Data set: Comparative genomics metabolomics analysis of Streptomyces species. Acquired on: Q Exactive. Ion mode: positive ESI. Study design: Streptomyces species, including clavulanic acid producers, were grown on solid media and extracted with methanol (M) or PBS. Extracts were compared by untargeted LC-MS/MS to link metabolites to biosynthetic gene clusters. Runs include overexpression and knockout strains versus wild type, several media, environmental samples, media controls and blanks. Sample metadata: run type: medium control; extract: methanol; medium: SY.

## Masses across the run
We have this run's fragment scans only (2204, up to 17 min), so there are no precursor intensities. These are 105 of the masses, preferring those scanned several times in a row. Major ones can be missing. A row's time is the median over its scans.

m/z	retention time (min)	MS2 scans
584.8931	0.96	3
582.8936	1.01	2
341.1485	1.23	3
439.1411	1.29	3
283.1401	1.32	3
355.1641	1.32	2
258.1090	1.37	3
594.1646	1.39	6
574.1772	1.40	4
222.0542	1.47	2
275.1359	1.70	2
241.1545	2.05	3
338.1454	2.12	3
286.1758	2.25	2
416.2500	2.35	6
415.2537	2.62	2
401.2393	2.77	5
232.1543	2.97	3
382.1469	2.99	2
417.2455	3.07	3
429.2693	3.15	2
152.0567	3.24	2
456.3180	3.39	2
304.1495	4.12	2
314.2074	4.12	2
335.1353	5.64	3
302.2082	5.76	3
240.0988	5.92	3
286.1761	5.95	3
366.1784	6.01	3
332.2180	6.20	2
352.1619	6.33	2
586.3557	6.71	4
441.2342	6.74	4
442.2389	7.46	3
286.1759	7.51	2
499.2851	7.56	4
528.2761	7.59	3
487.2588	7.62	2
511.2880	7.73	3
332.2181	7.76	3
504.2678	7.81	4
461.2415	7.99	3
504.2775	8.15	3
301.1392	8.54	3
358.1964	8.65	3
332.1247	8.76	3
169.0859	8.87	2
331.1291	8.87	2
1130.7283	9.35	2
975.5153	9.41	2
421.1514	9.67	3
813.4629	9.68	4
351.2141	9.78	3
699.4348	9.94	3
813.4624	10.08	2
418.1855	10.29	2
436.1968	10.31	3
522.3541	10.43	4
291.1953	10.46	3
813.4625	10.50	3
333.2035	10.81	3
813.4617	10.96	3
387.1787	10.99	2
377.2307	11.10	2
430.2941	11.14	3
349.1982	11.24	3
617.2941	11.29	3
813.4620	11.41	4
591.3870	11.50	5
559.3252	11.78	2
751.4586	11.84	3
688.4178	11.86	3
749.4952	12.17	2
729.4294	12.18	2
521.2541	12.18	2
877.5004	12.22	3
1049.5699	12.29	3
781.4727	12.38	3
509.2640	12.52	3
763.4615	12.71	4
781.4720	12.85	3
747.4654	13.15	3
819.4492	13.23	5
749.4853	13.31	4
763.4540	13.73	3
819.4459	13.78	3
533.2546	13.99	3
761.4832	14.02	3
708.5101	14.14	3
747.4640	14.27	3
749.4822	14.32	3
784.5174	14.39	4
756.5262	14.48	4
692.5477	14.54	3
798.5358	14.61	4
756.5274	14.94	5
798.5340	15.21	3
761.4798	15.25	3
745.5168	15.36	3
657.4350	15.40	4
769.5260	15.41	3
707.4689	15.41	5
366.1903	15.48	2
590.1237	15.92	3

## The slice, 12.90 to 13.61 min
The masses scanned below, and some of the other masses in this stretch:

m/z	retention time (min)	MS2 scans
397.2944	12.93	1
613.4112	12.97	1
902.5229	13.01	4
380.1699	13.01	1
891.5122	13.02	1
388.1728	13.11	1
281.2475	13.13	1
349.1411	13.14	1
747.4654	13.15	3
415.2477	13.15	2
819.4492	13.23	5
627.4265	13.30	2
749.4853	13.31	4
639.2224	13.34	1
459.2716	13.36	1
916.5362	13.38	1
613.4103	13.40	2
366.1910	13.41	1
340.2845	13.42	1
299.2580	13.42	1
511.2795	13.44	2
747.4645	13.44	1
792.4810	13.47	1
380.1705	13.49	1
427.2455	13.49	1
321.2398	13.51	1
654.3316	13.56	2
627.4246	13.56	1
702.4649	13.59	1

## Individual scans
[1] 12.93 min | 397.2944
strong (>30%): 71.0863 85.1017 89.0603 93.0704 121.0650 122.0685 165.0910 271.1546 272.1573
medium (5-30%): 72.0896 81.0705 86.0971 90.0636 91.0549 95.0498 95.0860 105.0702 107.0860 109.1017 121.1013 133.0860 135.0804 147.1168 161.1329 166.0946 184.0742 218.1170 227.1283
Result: Fragments with one fitting formula: 161.1329 C12H17+, 147.1168 C11H15+, 135.0804 C9H11O+, 133.0860 C6H13O3+, 121.1013 C9H13+, 121.0650 C8H9O+, 109.1017 C8H13+, 107.0860 C8H11+, 105.0702 C8H9+, 95.0860 C7H11+, 95.0498 C6H7O+, 93.0704 C7H9+, 91.0549 C7H7+, 89.0603 C4H9O2+, 86.0971 C5H12N+, 85.1017 C6H13+, 81.0705 C6H9+, 71.0863 C5H11+. Possible markers: 133.0860 (polyethylene glycol unit), 89.0603 (polyethylene glycol unit). Formula: undetermined. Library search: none.

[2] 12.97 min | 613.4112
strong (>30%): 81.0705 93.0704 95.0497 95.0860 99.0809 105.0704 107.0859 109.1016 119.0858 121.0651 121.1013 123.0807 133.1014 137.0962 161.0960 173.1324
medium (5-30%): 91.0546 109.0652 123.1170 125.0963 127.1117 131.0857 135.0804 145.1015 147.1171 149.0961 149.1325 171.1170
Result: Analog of carbenoxolone (CC1(C(=O)O)CCC2(C)CCC3(C)C(=CC(=O)C4C5(C)CCC(OC(=O)CCC(=O)O)C(C)(C)C5CCC43C)C2C1); mass difference +42.0470, +C3H6. Ion C37H57O7+, neutral C37H56O7. The link is tentative.
Annotated peaks: 81.0705 C6H9+; 91.0546 C7H7+; 93.0704 C7H9+; 95.0497 C6H7O+; 95.0860 C7H11+; 105.0704 C8H9+; 107.0859 C8H11+; 109.0652 C7H9O+; 109.1016 C8H13+; 119.0858 C9H11+; 121.0651 C8H9O+; 121.1013 C9H13+; 123.0807 C8H11O+; 123.1170 C9H15+; 125.0963 C8H13O+; 131.0857 C10H11+; 133.1014 C10H13+; 135.0804 C9H11O+; 137.0962 C9H13O+; 145.1015 C11H13+; 147.1171 C11H15+; 149.0961 C10H13O+; 149.1325 C11H17+; 161.0960 C11H13O+; 171.1170 C13H15+; 173.1324 C13H17+

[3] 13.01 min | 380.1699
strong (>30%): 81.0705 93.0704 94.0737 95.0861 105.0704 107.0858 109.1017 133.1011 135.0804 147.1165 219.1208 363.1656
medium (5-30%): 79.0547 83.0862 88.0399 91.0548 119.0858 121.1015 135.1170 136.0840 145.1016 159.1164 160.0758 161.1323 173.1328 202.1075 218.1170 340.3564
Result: Tentative composition C19H26NO7+. This scan alone may not settle the call.
Annotated peaks: 79.0547 C6H7+; 81.0705 C6H9+; 83.0862 C6H11+; 88.0399 C3H6NO2+; 91.0548 C7H7+; 93.0704 C7H9+; 95.0861 C7H11+; 105.0704 C8H9+; 107.0858 C8H11+; 109.1017 C8H13+; 119.0858 C9H11+; 121.1015 C9H13+; 133.1011 C10H13+; 135.0804 C9H11O+; 135.1170 C10H15+; 145.1016 C11H13+; 147.1165 C11H15+; 159.1164 C12H15+; 160.0758 C10H10NO+; 161.1323 C12H17+; 173.1328 C13H17+; 202.1075 C9H16NO4+ (loss of C10H10O3); 218.1170 C13H16NO2+ (loss of C6H10O5)

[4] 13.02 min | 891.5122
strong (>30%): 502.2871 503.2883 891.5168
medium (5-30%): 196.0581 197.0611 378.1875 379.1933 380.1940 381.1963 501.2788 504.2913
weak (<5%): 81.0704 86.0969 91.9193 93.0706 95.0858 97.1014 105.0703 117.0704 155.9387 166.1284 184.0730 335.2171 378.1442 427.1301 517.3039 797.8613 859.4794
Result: Fragments with one fitting formula: 117.0704 C9H9+, 105.0703 C8H9+, 97.1014 C7H13+, 95.0858 C7H11+, 93.0706 C7H9+, 86.0969 C5H12N+, 81.0704 C6H9+. Formula: undetermined. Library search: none.

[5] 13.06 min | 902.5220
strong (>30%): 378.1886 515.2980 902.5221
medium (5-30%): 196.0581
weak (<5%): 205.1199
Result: Ion C47H77NNaO14+, likely [M+Na]+ of C47H77NO14; structure open.
Annotated peaks: 196.0581 C7H11NNaO4+; 378.1886 C18H29NNaO6+; 515.2980 C28H44NaO7+; 902.5221 precursor

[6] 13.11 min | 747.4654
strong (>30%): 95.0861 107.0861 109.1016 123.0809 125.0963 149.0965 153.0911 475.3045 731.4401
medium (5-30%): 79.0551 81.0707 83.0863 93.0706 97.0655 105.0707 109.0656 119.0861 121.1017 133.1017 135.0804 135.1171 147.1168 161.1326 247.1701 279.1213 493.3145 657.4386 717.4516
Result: Tentative composition C42H67O11+. This scan alone may not settle the call.
Annotated peaks: 79.0551 C6H7+; 81.0707 C6H9+; 83.0863 C6H11+; 93.0706 C7H9+; 95.0861 C7H11+; 97.0655 C6H9O+; 105.0707 C8H9+; 107.0861 C8H11+; 109.0656 C7H9O+; 109.1016 C8H13+; 119.0861 C9H11+; 121.1017 C9H13+; 123.0809 C8H11O+; 125.0963 C8H13O+; 133.1017 C10H13+; 135.0804 C9H11O+; 135.1171 C10H15+; 147.1168 C11H15+; 149.0965 C10H13O+; 153.0911 C9H13O2+; 161.1326 C12H17+; 247.1701 C16H23O2+; 475.3045 C28H43O6+; 657.4386 C39H61O8+ (loss of C3H6O3); 731.4401 C41H63O11+ (loss of CH4)

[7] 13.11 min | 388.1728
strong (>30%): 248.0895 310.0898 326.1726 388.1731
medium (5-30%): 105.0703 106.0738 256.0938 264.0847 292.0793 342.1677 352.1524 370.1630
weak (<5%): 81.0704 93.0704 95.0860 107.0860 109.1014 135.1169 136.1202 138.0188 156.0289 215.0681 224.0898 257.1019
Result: Ion C19H27NNaO6+, likely [M+Na]+ of C19H27NO6; structure open.
Annotated peaks: 81.0704 C6H9+; 93.0704 C7H9+; 95.0860 C7H11+; 105.0703 C8H9+; 215.0681 C11H12NaO3+ (loss of C8H15NO3); 224.0898 C9H15NNaO4+ (loss of C10H12O2); 248.0895 C11H15NNaO4+ (loss of C8H12O2); 256.0938 C12H16O6+•; 264.0847 C11H15NNaO5+ (loss of C8H12O); 292.0793 C12H15NNaO6+ (loss of C7H12); 326.1726 C18H25NNaO3+ (loss of CH2O3); 342.1677 C18H25NNaO4+ (loss of CH2O2); 370.1630 C19H25NNaO5+ (loss of H2O); 388.1731 precursor
Candidates for C19H27NO6 [M+Na]+, with the chance of each: 0.44 Harzianic acid, CCCC=CC=CC(O)=C1C(=O)C(CC(O)(C(=O)O)C(C)C)N(C)C1=O; 0.03 CCCC=CC=CC(O)=C1C(=O)NC(CC(O)(C(=O)O)C(C)CC)C1=O (in silico); 0.53 none of these

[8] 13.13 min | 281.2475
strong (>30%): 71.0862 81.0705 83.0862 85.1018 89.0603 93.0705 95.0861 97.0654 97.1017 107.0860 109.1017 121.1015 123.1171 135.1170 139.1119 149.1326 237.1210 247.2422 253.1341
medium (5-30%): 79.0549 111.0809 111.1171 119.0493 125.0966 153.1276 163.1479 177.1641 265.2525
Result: The ion is C18H33O2+.
Annotated peaks: 71.0862 C5H11+; 79.0549 C6H7+; 81.0705 C6H9+; 83.0862 C6H11+ (loss of C12H22O2); 85.1018 C6H13+ (loss of C12H20O2); 93.0705 C7H9+ (loss of C11H24O2); 95.0861 C7H11+ (loss of C11H22O2); 97.0654 C6H9O+ (loss of C12H24O); 97.1017 C7H13+ (loss of C11H20O2); 107.0860 C8H11+ (loss of C10H22O2); 109.1017 C8H13+ (loss of C10H20O2); 111.0809 C7H11O+ (loss of C11H22O); 111.1171 C8H15+ (loss of C10H18O2); 121.1015 C9H13+ (loss of C9H20O2); 123.1171 C9H15+ (loss of C9H18O2); 125.0966 C8H13O+ (loss of C10H20O); 135.1170 C10H15+ (loss of C8H18O2); 139.1119 C9H15O+ (loss of C9H18O); 149.1326 C11H17+ (loss of C7H16O2); 153.1276 C10H17O+ (loss of C8H16O); 163.1479 C12H19+ (loss of C6H14O2); 177.1641 C13H21+ (loss of C5H12O2)

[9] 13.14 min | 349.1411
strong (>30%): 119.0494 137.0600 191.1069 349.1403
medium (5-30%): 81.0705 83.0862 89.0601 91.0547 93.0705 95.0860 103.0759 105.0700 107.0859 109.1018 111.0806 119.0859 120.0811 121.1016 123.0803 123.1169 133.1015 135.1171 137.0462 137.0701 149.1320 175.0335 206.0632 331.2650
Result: Fragments with one fitting formula: 137.0462 C5H5N4O+, 135.1171 C10H15+, 133.1015 C10H13+, 123.1169 C9H15+, 123.0803 C8H11O+, 121.1016 C9H13+, 120.0811 C8H10N+, 119.0859 C9H11+, 111.0806 C7H11O+, 109.1018 C8H13+, 107.0859 C8H11+, 105.0700 C8H9+, 103.0759 C5H11O2+, 95.0860 C7H11+, 93.0705 C7H9+, 91.0547 C7H7+, 89.0601 C4H9O2+, 83.0862 C6H11+, 81.0705 C6H9+. Possible markers: 120.0811 (phenylalanine immonium). Candidate ion formulas, none certain: C18H17N6O2+, score 0.11. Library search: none.

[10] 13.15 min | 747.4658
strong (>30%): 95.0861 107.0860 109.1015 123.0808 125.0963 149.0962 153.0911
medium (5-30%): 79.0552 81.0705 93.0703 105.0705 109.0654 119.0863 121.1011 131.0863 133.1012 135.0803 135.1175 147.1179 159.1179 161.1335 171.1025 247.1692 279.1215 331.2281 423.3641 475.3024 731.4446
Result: Tentative composition C42H67O11+. This scan alone may not settle the call.
Annotated peaks: 79.0552 C6H7+; 81.0705 C6H9+; 93.0703 C7H9+; 95.0861 C7H11+; 105.0705 C8H9+; 107.0860 C8H11+; 109.0654 C7H9O+; 109.1015 C8H13+; 119.0863 C9H11+; 121.1011 C9H13+; 123.0808 C8H11O+; 125.0963 C8H13O+; 131.0863 C10H11+; 133.1012 C10H13+; 135.0803 C9H11O+; 135.1175 C10H15+; 147.1179 C11H15+; 149.0962 C10H13O+; 153.0911 C9H13O2+; 159.1179 C12H15+; 161.1335 C12H17+; 171.1025 C9H15O3+; 247.1692 C16H23O2+; 331.2281 C21H31O3+; 423.3641 C30H47O+

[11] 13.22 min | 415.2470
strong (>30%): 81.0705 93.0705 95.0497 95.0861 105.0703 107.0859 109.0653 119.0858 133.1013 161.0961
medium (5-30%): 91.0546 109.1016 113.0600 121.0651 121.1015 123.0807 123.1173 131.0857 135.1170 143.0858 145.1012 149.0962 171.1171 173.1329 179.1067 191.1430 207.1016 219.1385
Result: The ion is C25H35O5+.
Annotated peaks: 81.0705 C6H9+; 91.0546 C7H7+; 93.0705 C7H9+; 95.0497 C6H7O+; 95.0861 C7H11+; 105.0703 C8H9+; 107.0859 C8H11+; 109.0653 C7H9O+; 109.1016 C8H13+; 113.0600 C6H9O2+; 119.0858 C9H11+; 121.0651 C8H9O+; 121.1015 C9H13+; 123.0807 C8H11O+; 123.1173 C9H15+; 131.0857 C10H11+; 133.1013 C10H13+; 135.1170 C10H15+; 143.0858 C11H11+; 145.1012 C11H13+; 149.0962 C10H13O+; 161.0961 C11H13O+; 171.1171 C13H15+; 173.1329 C13H17+; 179.1067 C11H15O2+; 191.1430 C13H19O+; 207.1016 C12H15O3+; 219.1385 C14H19O2+ (loss of C11H16O3)

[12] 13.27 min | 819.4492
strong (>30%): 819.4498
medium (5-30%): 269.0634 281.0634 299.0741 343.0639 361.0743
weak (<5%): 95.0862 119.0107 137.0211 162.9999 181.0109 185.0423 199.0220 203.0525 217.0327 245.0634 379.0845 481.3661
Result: Ion C42H68NaO14+, likely [M+Na]+ of C42H68O14; structure open. Likely class: Prenol lipids.
Annotated peaks: 95.0862 C7H11+; 119.0107 C5H4NaO2+; 137.0211 C5H6NaO3+; 162.9999 C6H4NaO4+; 181.0109 C6H6NaO5+; 185.0423 C6H10NaO5+; 199.0220 C6H8NaO6+; 203.0525 C6H12NaO6+; 217.0327 C6H10NaO7+; 245.0634 C8H14NaO7+; 269.0634 C10H14NaO7+; 281.0634 C11H14NaO7+; 299.0741 C11H16NaO8+; 343.0639 C12H16NaO10+; 361.0743 C12H18NaO11+; 379.0845 C12H20NaO12+; 481.3661 C30H50NaO3+; 819.4498 precursor
Candidates for C42H68O14 [M+Na]+, with the chance of each: 0.47 Soyasaponin III, CC1(C)CC(O)C2(C)CCC3(C)C(=CCC4C5(C)CCC(OC6OC(C(=O)O)C(O)C(O)C6OC6OC(CO)C(O)C(O)C6O)C(C)(CO)C5CCC43C)C2C1; 0.05 CC1(C)CCC2(CO)C(O)CC3(C)C(=CCC4C5(C)CCC(OC6OC(C(=O)O)C(O)C(O)C6OC6OC(CO)C(O)C(O)C6O)C(C)(C)C5CCC43C)C2C1; 0.04 CC1(C)CCC2(C(=O)O)CCC3(C)C(CCC4C5(C)CCCC(C)(OC6OC(C(=O)O)C(O)C(O)C6OC6OC(CO)C(O)C(O)C6O)C5CCC43C)C2(C)C1; 0.44 none of these

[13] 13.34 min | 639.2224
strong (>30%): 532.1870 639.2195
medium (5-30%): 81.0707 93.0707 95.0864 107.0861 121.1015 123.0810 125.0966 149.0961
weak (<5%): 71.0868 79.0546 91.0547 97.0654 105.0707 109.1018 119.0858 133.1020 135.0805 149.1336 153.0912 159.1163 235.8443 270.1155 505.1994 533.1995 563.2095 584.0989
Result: Fragments with one fitting formula: 149.0961 C10H13O+, 133.1020 C10H13+, 125.0966 C8H13O+, 123.0810 C8H11O+, 121.1015 C9H13+, 109.1018 C8H13+, 107.0861 C8H11+, 93.0707 C7H9+, 81.0707 C6H9+. Formula: undetermined. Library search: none.

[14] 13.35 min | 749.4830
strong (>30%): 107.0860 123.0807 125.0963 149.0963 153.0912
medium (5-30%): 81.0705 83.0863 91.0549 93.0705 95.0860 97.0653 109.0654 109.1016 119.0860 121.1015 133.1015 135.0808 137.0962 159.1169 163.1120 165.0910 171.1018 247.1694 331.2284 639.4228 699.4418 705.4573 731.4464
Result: The ion is C42H69O11+.
Annotated peaks: 81.0705 C6H9+; 83.0863 C6H11+; 91.0549 C7H7+; 93.0705 C7H9+; 95.0860 C7H11+; 97.0653 C6H9O+; 107.0860 C8H11+; 109.0654 C7H9O+; 109.1016 C8H13+; 119.0860 C9H11+; 121.1015 C9H13+; 123.0807 C8H11O+; 125.0963 C8H13O+; 133.1015 C10H13+; 135.0808 C9H11O+; 137.0962 C9H13O+; 149.0963 C10H13O+; 153.0912 C9H13O2+; 159.1169 C12H15+; 163.1120 C11H15O+; 165.0910 C10H13O2+; 171.1018 C9H15O3+; 247.1694 C16H23O2+; 331.2284 C21H31O3+; 705.4573 C40H65O10+ (loss of C2H4O)

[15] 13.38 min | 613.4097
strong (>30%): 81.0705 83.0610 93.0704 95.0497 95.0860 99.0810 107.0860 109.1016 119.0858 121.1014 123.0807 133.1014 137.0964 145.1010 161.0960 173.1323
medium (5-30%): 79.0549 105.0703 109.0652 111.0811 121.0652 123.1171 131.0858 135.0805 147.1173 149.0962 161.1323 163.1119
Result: The ion is C37H57O7+.
Annotated peaks: 79.0549 C6H7+; 81.0705 C6H9+; 93.0704 C7H9+; 95.0497 C6H7O+; 95.0860 C7H11+; 99.0810 C6H11O+; 105.0703 C8H9+; 107.0860 C8H11+; 109.0652 C7H9O+; 109.1016 C8H13+; 111.0811 C7H11O+; 119.0858 C9H11+; 121.0652 C8H9O+; 121.1014 C9H13+; 123.0807 C8H11O+; 123.1171 C9H15+; 131.0858 C10H11+; 133.1014 C10H13+; 135.0805 C9H11O+; 137.0964 C9H13O+; 145.1010 C11H13+; 147.1173 C11H15+; 149.0962 C10H13O+; 161.0960 C11H13O+; 161.1323 C12H17+; 163.1119 C11H15O+; 173.1323 C13H17+

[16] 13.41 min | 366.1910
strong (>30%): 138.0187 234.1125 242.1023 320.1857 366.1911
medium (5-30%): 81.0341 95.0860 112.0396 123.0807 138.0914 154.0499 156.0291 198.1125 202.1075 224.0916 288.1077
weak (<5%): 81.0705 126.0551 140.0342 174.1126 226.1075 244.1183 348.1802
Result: Ion C19H28NO6+, likely [M+H]+ of C19H27NO6; structure open.
Annotated peaks: 81.0341 C5H5O+; 95.0860 C7H11+; 112.0396 C5H6NO2+; 123.0807 C8H11O+; 126.0551 C6H8NO2+; 138.0187 C6H4NO3+; 138.0914 C8H12NO+; 140.0342 C6H6NO3+; 154.0499 C7H8NO3+; 156.0291 C6H6NO4+; 198.1125 C10H16NO3+ (loss of C9H12O3); 202.1075 C9H16NO4+ (loss of C10H12O2); 224.0916 C11H14NO4+ (loss of C8H14O2); 234.1125 C13H16NO3+ (loss of C6H12O3); 242.1023 C11H16NO5+ (loss of C8H12O); 320.1857 C18H26NO4+ (loss of CH2O2); 366.1911 precursor
Candidates for C19H27NO6 [M+H]+, with the chance of each: 0.45 Harzianic acid, CCCC=CC=CC(O)=C1C(=O)C(CC(O)(C(=O)O)C(C)C)N(C)C1=O; 0.55 none of these

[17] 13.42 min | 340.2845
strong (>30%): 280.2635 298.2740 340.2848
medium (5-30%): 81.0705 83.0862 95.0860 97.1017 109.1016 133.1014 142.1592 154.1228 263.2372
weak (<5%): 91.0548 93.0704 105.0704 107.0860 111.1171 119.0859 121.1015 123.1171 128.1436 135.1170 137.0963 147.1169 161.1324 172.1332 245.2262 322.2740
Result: The ion is C20H38NO3+.
Annotated peaks: 81.0705 C6H9+; 83.0862 C6H11+; 91.0548 C7H7+; 93.0704 C7H9+; 95.0860 C7H11+; 97.1017 C7H13+; 105.0704 C8H9+; 107.0860 C8H11+; 109.1016 C8H13+; 111.1171 C8H15+; 119.0859 C9H11+; 121.1015 C9H13+; 123.1171 C9H15+; 128.1436 C8H18N+; 133.1014 C10H13+; 135.1170 C10H15+; 137.0963 C9H13O+; 142.1592 C9H20N+ (loss of C11H18O3); 147.1169 C11H15+; 154.1228 C9H16NO+ (loss of C11H22O2); 161.1324 C12H17+; 172.1332 C9H18NO2+ (loss of C11H20O); 245.2262 C18H29+; 263.2372 C18H31O+ (loss of C2H7NO2); 280.2635 C18H34NO+ (loss of C2H4O2); 298.2740 C18H36NO2+ (loss of C2H2O); 322.2740 C20H36NO2+ (loss of H2O); 340.2848 precursor

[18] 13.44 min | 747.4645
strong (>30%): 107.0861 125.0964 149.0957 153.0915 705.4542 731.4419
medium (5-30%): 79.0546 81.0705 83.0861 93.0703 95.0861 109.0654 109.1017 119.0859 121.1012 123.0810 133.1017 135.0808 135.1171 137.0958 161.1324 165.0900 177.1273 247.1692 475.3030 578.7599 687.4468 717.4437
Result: Tentatively Nigericin, COC1CC(CC2CCC(C)C(C(C)C(=O)O)O2)OC2(OC(C)(C3CCC(C)(C4OC(C5OC(O)(CO)C(C)CC5C)CC4C)O3)CC2C)C1C or a related isomer (C40H68O11, [M+Na]+). Another ion of the same compound would help confirm this.
Annotated peaks: 79.0546 C6H7+; 81.0705 C6H9+; 83.0861 C6H11+; 93.0703 C7H9+; 95.0861 C7H11+; 107.0861 C8H11+; 109.0654 C7H9O+; 109.1017 C8H13+; 119.0859 C9H11+; 121.1012 C9H13+; 123.0810 C8H11O+; 125.0964 C8H13O+; 133.1017 C10H13+; 135.0808 C9H11O+; 135.1171 C10H15+; 137.0958 C9H13O+; 149.0957 C10H13O+; 153.0915 C9H13O2+; 161.1324 C12H17+; 177.1273 C12H17O+; 247.1692 C16H23O2+; 475.3030 C26H44NaO6+; 705.4542 C38H66NaO10+ (loss of C2H2O)

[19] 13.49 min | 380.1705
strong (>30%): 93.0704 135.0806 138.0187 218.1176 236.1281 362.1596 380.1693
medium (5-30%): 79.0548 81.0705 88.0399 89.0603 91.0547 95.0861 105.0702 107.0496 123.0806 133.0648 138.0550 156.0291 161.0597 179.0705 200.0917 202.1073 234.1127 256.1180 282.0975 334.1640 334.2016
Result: Ion C19H26NO7+, likely [M+H]+ of C19H25NO7; structure open.
Annotated peaks: 79.0548 C6H7+; 81.0705 C6H9+; 88.0399 C3H6NO2+; 89.0603 C4H9O2+; 91.0547 C7H7+; 93.0704 C7H9+; 95.0861 C7H11+; 105.0702 C8H9+; 107.0496 C7H7O+; 123.0806 C8H11O+; 133.0648 C9H9O+; 135.0806 C9H11O+; 138.0187 C6H4NO3+; 138.0550 C7H8NO2+; 156.0291 C6H6NO4+; 161.0597 C10H9O2+; 179.0705 C10H11O3+; 200.0917 C9H14NO4+ (loss of C10H12O3); 202.1073 C9H16NO4+ (loss of C10H10O3); 218.1176 C13H16NO2+ (loss of C6H10O5); 234.1127 C13H16NO3+ (loss of C6H10O4); 236.1281 C13H18NO3+ (loss of C6H8O4); 256.1180 C12H18NO5+ (loss of C7H8O2); 282.0975 C13H16NO6+ (loss of C6H10O); 362.1596 C19H24NO6+ (loss of H2O); 380.1693 precursor

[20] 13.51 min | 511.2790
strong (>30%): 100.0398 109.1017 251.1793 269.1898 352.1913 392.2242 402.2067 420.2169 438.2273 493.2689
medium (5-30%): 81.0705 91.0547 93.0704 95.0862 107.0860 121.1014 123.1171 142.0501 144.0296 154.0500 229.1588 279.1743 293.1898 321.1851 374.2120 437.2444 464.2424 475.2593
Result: Ion C29H39N2O6+, likely [M+H]+ of C29H38N2O6; structure open.
Annotated peaks: 81.0705 C6H9+; 91.0547 C7H7+; 93.0704 C7H9+; 95.0862 C7H11+; 100.0398 C4H6NO2+; 107.0860 C8H11+; 109.1017 C8H13+; 121.1014 C9H13+; 123.1171 C9H15+; 142.0501 C6H8NO3+; 144.0296 C5H6NO4+; 154.0500 C7H8NO3+; 229.1588 C16H21O+; 251.1793 C19H23+; 269.1898 C19H25O+; 279.1743 C20H23O+; 293.1898 C21H25O+; 321.1851 C22H25O2+ (loss of C7H14N2O4); 352.1913 C22H26NO3+ (loss of C7H13NO3); 374.2120 C25H28NO2+ (loss of C4H11NO4); 392.2242 C25H30NO3+ (loss of C4H9NO3); 402.2067 C26H28NO3+; 420.2169 C26H30NO4+ (loss of C3H9NO2); 437.2444 C26H33N2O4+ (loss of C3H6O2); 438.2273 C26H32NO5+ (loss of C3H7NO); 464.2424 C28H34NO5+ (loss of CH5NO); 475.2593 C29H35N2O4+ (loss of 2 H2O); 493.2689 C29H37N2O5+ (loss of H2O)
Candidates for C29H38N2O6 [M+H]+, with the chance of each: 0.10 Maltophilin, CCC1CC2CC3C4CC=CC(=O)NCCC(O)C5NC(=O)C(=C(O)C=CC4CC(=O)C3C2C1C)C5=O; 0.90 none of these

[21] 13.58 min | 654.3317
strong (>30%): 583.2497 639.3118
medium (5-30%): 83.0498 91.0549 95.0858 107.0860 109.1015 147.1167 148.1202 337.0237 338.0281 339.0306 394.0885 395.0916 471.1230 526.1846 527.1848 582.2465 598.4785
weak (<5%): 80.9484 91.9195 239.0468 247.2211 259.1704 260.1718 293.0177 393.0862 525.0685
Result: Tentative composition C33H54NO8P2+. This scan alone may not settle the call.
Annotated peaks: 83.0498 C5H7O+; 91.0549 C7H7+; 95.0858 C7H11+; 107.0860 C8H11+; 109.1015 C8H13+; 147.1167 C11H15+; 259.1704 C17H23O2+; 337.0237 C11H15O8P2+; 393.0862 C15H23O8P2+; 527.1848 C24H35NO8P2+•; 639.3118 C32H51NO8P2+•

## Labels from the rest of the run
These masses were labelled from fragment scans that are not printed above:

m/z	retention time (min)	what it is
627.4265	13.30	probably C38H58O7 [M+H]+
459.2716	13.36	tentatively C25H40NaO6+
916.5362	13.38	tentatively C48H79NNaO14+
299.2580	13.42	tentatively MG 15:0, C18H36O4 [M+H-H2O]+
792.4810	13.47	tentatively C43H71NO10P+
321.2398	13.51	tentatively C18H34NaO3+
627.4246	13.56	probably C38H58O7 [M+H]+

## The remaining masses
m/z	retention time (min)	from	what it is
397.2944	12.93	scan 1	unknown
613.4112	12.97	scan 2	C37H57O7+
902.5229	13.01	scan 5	probably C47H77NO14 [M+Na]+
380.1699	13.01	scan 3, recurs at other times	tentatively C19H26NO7+ (perhaps background, or a peak's tail)
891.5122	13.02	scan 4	unknown
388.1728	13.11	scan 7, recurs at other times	probably C19H27NO6 [M+Na]+ (perhaps background, or a peak's tail)
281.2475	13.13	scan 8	C18H33O2+
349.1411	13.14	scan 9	unknown
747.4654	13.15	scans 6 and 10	tentatively C42H67O11+
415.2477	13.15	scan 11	C25H35O5+
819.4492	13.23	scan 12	probably C42H68O14 [M+Na]+
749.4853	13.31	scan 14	C42H69O11+
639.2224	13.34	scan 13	unknown
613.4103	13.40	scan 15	C37H57O7+
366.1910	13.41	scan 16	probably C19H27NO6 [M+H]+
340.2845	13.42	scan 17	C20H38NO3+
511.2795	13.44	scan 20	probably C29H38N2O6 [M+H]+
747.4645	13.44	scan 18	tentatively Nigericin or an isomer, C40H68O11 [M+Na]+
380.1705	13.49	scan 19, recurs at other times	probably C19H25NO7 [M+H]+ (perhaps background, or a peak's tail)
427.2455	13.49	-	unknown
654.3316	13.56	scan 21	tentatively C33H54NO8P2+
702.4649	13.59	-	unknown